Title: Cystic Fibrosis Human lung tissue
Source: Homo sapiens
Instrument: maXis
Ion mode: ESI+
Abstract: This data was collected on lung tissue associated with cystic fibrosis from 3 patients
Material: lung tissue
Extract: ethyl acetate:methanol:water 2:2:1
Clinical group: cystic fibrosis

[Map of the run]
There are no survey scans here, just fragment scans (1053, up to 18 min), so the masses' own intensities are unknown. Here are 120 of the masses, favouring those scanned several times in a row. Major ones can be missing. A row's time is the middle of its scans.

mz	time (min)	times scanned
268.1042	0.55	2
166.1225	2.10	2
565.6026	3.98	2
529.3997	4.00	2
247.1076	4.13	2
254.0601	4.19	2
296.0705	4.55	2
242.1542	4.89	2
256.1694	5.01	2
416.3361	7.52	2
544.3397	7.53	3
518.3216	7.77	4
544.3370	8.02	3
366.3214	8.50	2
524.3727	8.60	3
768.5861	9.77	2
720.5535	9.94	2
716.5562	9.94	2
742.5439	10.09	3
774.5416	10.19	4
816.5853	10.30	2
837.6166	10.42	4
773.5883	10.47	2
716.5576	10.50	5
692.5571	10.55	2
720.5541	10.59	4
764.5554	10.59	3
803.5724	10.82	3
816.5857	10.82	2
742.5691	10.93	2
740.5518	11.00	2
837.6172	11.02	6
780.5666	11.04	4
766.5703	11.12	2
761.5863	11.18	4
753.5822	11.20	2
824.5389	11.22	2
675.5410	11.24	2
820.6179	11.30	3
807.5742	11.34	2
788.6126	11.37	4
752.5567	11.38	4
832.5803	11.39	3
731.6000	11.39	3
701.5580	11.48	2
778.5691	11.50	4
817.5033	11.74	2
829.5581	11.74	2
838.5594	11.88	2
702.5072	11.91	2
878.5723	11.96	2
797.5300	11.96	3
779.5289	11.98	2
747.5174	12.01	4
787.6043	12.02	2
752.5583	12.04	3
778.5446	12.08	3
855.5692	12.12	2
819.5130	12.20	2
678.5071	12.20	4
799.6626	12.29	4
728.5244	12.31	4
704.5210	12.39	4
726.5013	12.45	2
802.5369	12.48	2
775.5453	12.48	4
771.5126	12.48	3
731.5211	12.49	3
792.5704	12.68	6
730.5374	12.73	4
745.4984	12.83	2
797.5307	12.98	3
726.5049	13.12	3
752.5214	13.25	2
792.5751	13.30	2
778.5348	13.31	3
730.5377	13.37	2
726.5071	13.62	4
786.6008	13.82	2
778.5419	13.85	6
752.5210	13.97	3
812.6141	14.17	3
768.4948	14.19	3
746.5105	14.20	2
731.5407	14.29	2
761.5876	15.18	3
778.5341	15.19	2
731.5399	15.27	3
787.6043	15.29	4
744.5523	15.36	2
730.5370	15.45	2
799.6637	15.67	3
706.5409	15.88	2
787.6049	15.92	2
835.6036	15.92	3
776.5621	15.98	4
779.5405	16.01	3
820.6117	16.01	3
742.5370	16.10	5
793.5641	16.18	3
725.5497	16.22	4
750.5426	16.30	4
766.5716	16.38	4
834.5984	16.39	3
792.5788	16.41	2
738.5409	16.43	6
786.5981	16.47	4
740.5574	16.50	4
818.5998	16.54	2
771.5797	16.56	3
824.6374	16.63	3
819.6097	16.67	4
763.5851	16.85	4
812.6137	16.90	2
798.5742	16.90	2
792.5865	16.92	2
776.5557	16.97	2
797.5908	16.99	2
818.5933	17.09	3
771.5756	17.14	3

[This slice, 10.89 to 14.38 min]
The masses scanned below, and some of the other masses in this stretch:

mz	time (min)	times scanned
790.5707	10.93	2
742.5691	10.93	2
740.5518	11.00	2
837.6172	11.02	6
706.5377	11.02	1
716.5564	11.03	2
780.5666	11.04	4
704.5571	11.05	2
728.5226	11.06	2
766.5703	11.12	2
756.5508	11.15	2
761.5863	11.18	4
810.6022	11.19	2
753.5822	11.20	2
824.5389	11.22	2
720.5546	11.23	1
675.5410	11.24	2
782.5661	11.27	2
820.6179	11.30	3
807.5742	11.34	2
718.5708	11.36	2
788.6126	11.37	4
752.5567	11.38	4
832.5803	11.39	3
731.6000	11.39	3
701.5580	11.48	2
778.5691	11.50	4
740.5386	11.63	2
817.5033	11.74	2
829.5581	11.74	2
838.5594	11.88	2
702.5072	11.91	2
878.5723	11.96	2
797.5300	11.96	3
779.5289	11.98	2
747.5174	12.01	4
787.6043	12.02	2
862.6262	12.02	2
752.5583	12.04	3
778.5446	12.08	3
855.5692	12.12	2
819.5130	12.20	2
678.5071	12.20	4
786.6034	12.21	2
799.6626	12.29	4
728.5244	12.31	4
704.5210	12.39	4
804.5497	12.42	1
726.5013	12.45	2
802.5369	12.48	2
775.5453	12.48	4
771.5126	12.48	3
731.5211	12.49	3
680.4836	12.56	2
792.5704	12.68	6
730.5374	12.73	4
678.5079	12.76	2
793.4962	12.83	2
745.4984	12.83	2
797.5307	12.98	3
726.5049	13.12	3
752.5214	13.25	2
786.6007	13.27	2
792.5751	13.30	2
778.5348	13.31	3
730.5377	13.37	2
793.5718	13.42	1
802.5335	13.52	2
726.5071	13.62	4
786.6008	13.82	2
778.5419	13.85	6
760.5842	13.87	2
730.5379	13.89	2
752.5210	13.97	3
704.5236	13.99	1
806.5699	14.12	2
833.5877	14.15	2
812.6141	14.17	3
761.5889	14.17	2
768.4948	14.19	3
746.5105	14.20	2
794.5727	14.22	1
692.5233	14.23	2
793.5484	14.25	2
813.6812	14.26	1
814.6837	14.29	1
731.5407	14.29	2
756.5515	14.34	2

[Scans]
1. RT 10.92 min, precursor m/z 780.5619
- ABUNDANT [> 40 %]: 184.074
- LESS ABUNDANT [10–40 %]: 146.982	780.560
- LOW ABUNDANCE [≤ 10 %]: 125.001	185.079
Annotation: Likely formula C44H78NO8P ([M+H]+, ion C44H79NO8P+). (p = 0.96) Likely class: Glycerophospholipids.

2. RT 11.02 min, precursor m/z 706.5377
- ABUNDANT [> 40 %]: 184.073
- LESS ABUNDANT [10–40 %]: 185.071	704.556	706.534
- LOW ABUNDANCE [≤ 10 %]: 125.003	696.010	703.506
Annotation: PC 30:0, C38H76NO8P, [M+H]+; phosphatidylcholine by its class-specific fragments.

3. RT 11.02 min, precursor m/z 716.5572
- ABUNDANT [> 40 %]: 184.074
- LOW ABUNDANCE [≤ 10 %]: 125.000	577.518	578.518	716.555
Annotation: Lipid: PC O-32:2 (C40H78NO7P, [M+H]+).

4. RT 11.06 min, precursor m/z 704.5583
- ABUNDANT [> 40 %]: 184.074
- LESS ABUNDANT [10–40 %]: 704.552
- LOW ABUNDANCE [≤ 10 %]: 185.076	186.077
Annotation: Likely the lipid PC O-31:1 (C39H78NO7P, [M+H]+). (p = 0.88)

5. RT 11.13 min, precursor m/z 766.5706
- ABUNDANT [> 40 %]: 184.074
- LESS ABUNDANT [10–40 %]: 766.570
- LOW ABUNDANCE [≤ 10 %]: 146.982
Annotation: The ion is C44H81NO7P+. (p = 1.00) Likely class: Glycerophospholipids.

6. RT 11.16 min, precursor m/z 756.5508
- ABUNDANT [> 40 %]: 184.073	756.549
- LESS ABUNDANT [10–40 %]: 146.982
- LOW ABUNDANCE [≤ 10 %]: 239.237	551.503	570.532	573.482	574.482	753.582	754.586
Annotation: Tentatively the lipid PC 34:3 (C42H78NO8P, [M+H]+). A better scan would help confirm this. (p = 0.62)

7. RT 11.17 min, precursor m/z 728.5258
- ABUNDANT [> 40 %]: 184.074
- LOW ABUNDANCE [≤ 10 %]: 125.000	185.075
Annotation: Comes out with scan 2, and together they fit one molecule, C38H76NO8P, as [M+H]+ there and [M+Na]+ here. From this scan alone: Likely formula C40H74NO8P ([M+H]+, ion C40H75NO8P+). (p = 0.92) Likely class: Glycerophospholipids.

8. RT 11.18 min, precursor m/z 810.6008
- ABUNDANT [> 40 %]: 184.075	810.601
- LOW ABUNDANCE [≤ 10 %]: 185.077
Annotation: Level 3: PC 38:4 | C46H84NO8P | [M+H]+.

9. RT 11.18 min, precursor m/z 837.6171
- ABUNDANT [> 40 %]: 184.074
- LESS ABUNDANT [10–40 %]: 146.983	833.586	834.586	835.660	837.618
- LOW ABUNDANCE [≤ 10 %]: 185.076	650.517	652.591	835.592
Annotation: Tentative composition C47H86N2O8P+. A better scan would help confirm this. (p = 0.65)

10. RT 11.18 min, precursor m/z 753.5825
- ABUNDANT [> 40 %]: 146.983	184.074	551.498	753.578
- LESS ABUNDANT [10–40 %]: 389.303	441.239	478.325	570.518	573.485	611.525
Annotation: Likely the lipid SM 36:1;O2 (C41H83N2O6P, [M+Na]+). This ion alone may not settle the call. (p = 0.74)

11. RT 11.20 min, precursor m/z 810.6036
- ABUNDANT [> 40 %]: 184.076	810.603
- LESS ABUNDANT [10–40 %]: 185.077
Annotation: Likely formula C46H84NO8P ([M+H]+, ion C46H85NO8P+). (p = 0.97) Likely class: Glycerophospholipids.

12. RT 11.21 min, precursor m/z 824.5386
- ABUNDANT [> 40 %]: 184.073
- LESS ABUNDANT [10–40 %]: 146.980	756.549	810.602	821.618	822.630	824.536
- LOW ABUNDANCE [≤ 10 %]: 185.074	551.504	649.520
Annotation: Tentative composition C45H79NO10P+. (p = 0.52)

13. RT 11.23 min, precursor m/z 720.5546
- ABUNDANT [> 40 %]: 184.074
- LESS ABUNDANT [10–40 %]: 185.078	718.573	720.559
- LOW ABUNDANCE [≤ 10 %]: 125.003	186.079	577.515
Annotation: [M+H]+ of PC 31:0, C39H78NO8P (rule-based lipid annotation).

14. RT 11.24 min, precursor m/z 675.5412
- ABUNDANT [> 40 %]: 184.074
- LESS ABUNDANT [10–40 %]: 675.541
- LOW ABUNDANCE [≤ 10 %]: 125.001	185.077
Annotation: Fragments are those of a sphingomyelin. Mass fits SM 32:1;O2, C37H75N2O6P, as [M+H]+.

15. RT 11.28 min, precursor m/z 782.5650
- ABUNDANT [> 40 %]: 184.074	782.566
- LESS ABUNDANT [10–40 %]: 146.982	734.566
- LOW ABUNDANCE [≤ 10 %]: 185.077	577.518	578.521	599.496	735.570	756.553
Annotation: Tentative composition C42H82NNaO8P+. (p = 0.64)

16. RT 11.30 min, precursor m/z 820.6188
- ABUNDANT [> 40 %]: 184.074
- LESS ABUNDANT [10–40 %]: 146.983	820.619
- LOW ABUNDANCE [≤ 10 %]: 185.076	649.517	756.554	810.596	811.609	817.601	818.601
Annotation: The ion is C46H88NNaO7P+. (p = 0.95) Likely class: Glycerophospholipids. This ion alone may not settle the call.

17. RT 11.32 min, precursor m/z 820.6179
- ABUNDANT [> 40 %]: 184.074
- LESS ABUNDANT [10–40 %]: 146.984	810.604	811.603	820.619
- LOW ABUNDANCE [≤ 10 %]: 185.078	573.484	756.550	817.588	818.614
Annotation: The ion is C46H88NNaO7P+. (p = 0.94) Likely class: Glycerophospholipids. This ion alone may not settle the call.

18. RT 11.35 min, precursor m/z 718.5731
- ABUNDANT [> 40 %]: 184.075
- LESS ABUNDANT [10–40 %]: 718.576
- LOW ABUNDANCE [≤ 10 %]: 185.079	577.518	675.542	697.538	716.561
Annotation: [M+H]+ of PC O-32:1, C40H80NO7P (rule-based lipid annotation).

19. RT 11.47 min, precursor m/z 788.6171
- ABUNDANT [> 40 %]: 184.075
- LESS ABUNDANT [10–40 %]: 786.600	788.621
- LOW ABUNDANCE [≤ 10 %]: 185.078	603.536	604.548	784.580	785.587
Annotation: Likely formula C44H86NO8P ([M+H]+, ion C44H87NO8P+). (p = 0.95) Likely class: Glycerophospholipids.

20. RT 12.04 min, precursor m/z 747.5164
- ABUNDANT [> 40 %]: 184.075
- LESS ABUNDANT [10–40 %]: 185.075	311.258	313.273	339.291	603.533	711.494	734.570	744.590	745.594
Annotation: Ranked ion formulas (unconfirmed): C40H76O10P+, score 0.19. Losses from the precursor: 2 H2O to 711.494.

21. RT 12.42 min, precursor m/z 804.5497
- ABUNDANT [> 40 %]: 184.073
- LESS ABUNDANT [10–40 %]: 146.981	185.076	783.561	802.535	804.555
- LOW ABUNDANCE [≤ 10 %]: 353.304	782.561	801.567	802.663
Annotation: Likely the lipid PC 38:7 (C46H78NO8P, [M+H]+). A better scan would help confirm this. (p = 0.89)

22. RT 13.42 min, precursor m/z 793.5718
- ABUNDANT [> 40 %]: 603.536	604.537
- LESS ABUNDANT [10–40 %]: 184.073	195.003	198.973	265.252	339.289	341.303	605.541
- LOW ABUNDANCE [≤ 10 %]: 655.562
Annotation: Tentative composition C41H82N2O10P+. This ion alone may not settle the call. (p = 0.73)

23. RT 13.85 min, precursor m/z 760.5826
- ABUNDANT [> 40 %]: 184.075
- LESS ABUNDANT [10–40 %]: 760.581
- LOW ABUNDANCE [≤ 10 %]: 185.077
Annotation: Fragments are those of a phosphatidylcholine. Mass fits PC 34:1, C42H82NO8P, as [M+H]+.

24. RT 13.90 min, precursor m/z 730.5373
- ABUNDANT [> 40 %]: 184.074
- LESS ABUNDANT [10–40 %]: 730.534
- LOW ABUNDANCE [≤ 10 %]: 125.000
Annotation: PC 32:2, C40H76NO8P, [M+H]+; phosphatidylcholine by its class-specific fragments.

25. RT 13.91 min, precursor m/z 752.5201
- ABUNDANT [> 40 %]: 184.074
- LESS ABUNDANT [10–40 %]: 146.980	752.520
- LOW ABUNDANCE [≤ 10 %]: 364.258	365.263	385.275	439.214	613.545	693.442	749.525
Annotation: Comes out with scan 24, and together they fit one molecule, C40H76NO8P, as [M+H]+ there and [M+Na]+ here. The ion is then C40H76NNaO8P+.

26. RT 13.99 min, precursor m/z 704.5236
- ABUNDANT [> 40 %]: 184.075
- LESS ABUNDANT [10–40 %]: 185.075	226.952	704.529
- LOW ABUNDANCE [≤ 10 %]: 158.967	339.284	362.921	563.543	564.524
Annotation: [M+H]+ of PC 30:1, C38H74NO8P (rule-based lipid annotation).

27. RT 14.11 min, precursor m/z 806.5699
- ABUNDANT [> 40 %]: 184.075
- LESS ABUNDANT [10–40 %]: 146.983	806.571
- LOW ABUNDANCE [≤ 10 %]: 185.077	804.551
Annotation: Likely formula C46H80NO8P ([M+H]+, ion C46H81NO8P+). (p = 0.93) Likely class: Glycerophospholipids.

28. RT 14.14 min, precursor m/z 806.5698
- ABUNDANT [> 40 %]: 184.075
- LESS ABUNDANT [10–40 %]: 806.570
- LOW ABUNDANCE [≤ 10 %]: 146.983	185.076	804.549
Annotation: Likely formula C46H80NO8P ([M+H]+, ion C46H81NO8P+). (p = 0.93) Likely class: Glycerophospholipids.

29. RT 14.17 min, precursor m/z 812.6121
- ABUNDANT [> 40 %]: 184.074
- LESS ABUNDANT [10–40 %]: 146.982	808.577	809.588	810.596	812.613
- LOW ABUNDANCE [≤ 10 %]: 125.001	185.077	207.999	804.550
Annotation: Likely formula C46H86NO8P ([M+H]+, ion C46H87NO8P+). (p = 0.94) Likely class: Glycerophospholipids.

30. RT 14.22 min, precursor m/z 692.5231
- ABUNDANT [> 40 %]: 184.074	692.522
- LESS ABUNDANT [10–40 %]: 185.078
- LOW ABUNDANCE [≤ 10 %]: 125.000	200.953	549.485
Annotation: PC 29:0, C37H74NO8P, [M+H]+; phosphatidylcholine by its class-specific fragments.

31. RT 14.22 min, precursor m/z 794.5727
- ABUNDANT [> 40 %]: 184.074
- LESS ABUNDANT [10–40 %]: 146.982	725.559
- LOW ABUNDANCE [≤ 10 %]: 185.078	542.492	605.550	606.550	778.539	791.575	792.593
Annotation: Tentative composition C45H81NO8P+.

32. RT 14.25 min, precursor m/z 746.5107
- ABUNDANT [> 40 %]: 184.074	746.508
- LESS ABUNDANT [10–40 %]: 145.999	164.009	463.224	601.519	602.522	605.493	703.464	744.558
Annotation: Tentative composition C43H73NO7P+. A better scan would help confirm this. (p = 0.71)

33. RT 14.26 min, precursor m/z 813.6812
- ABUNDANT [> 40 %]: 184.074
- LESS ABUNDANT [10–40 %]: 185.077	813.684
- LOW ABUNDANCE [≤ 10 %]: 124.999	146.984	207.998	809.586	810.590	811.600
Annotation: Likely formula C47H93N2O6P ([M+H]+, ion C47H94N2O6P+). (p = 0.90) Likely class: Sphingolipids.

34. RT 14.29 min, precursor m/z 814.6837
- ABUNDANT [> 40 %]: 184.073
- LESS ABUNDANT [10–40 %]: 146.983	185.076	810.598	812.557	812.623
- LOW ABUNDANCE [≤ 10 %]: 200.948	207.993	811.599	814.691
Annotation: Tentative composition C47H94N2O6P+. The selected precursor is its M+1 isotope peak. (p = 0.51)

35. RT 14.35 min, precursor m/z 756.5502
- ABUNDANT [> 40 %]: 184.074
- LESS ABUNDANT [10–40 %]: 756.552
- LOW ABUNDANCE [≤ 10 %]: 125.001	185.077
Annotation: Likely formula C42H78NO8P ([M+H]+, ion C42H79NO8P+). (p = 0.98) Likely class: Glycerophospholipids.

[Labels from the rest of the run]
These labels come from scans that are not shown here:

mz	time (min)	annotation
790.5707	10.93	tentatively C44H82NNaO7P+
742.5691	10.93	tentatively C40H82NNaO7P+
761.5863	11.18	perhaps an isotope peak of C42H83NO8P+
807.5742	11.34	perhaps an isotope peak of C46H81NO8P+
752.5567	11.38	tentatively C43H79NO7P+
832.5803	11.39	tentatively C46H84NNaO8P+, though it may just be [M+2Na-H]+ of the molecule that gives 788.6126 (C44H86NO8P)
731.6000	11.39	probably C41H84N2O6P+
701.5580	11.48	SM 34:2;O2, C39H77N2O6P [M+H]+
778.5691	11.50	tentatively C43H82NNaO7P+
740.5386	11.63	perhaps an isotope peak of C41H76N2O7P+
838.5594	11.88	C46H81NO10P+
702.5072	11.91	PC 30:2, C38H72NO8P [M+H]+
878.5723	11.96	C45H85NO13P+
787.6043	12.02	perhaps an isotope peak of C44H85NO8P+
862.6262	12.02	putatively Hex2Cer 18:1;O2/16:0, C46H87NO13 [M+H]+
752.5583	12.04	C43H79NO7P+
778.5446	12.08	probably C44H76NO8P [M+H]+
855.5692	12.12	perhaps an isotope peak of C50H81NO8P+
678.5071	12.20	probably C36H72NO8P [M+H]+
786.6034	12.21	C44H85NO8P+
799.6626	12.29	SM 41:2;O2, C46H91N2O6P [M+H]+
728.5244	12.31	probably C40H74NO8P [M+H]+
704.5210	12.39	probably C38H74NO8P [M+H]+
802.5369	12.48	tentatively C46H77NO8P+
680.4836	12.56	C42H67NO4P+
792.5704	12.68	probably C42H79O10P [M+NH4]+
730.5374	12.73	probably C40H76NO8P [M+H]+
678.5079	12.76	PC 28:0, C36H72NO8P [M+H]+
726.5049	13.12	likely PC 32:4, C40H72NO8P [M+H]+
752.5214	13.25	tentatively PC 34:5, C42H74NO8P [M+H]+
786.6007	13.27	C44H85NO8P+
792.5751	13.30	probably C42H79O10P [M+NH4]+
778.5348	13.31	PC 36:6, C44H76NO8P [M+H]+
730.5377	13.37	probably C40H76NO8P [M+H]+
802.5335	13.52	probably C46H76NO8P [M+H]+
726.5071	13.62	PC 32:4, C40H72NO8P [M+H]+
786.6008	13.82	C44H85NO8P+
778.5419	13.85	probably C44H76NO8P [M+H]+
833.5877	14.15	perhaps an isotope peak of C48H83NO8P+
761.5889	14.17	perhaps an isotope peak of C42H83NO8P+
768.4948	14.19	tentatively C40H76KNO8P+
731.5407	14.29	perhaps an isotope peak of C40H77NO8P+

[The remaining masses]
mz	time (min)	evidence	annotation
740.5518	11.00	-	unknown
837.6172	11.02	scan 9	tentatively C47H86N2O8P+
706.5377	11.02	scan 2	PC 30:0, C38H76NO8P [M+H]+
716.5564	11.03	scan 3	PC O-32:2, C40H78NO7P [M+H]+
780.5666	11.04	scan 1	probably C44H78NO8P [M+H]+
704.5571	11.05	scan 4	likely PC O-31:1, C39H78NO7P [M+H]+
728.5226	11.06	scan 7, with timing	probably C40H74NO8P [M+H]+, though it may just be [M+Na]+ of the molecule that gives 706.5377 (PC 30:0)
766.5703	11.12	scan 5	C44H81NO7P+
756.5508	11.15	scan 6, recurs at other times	tentatively PC 34:3, C42H78NO8P [M+H]+ (perhaps background, or a peak's tail)
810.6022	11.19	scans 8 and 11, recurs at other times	PC 38:4, C46H84NO8P [M+H]+ (perhaps background, or a peak's tail)
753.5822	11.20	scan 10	likely SM 36:1;O2, C41H83N2O6P [M+Na]+
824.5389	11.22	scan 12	tentatively C45H79NO10P+
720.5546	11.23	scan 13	PC 31:0, C39H78NO8P [M+H]+
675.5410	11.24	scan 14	SM 32:1;O2, C37H75N2O6P [M+H]+
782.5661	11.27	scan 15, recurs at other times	tentatively C42H82NNaO8P+ (perhaps background, or a peak's tail)
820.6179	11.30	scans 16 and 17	probably C46H88NNaO7P+
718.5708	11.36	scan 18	PC O-32:1, C40H80NO7P [M+H]+
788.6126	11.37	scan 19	probably C44H86NO8P [M+H]+
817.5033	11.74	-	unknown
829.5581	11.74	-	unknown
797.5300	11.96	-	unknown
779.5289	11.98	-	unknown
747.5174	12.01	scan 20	unknown
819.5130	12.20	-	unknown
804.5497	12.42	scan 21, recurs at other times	likely PC 38:7, C46H78NO8P [M+H]+ (perhaps background, or a peak's tail)
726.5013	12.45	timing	probably [M+Na]+ of the molecule that gives 704.5210 (C38H74NO8P)
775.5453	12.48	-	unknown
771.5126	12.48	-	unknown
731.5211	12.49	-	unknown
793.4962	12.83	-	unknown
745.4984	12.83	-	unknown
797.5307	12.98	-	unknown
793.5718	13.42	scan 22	tentatively C41H82N2O10P+
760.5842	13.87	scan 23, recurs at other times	PC 34:1, C42H82NO8P [M+H]+ (perhaps background, or a peak's tail)
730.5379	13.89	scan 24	PC 32:2, C40H76NO8P [M+H]+
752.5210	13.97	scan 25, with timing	probably [M+Na]+ of the molecule that gives 730.5379 (PC 32:2)
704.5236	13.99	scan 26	PC 30:1, C38H74NO8P [M+H]+
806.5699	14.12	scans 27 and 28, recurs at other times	probably C46H80NO8P [M+H]+ (perhaps background, or a peak's tail)
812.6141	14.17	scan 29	probably C46H86NO8P [M+H]+
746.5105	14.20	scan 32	tentatively C43H73NO7P+
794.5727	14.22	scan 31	tentatively C45H81NO8P+
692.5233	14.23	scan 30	PC 29:0, C37H74NO8P [M+H]+
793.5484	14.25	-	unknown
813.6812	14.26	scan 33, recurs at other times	probably C47H93N2O6P [M+H]+ (perhaps background, or a peak's tail)
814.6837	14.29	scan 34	perhaps an isotope peak of C47H94N2O6P+
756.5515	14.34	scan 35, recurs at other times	probably C42H78NO8P [M+H]+ (perhaps background, or a peak's tail)

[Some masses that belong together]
- At 12.39 min, 2 masses probably come from one molecule, C38H74NO8P: 704.5210 [M+H]+ and 726.5013 [M+Na]+.
- At 13.89 min, 2 masses probably come from one molecule, PC 32:2 (C40H76NO8P): 730.5379 [M+H]+ and 752.5210 [M+Na]+.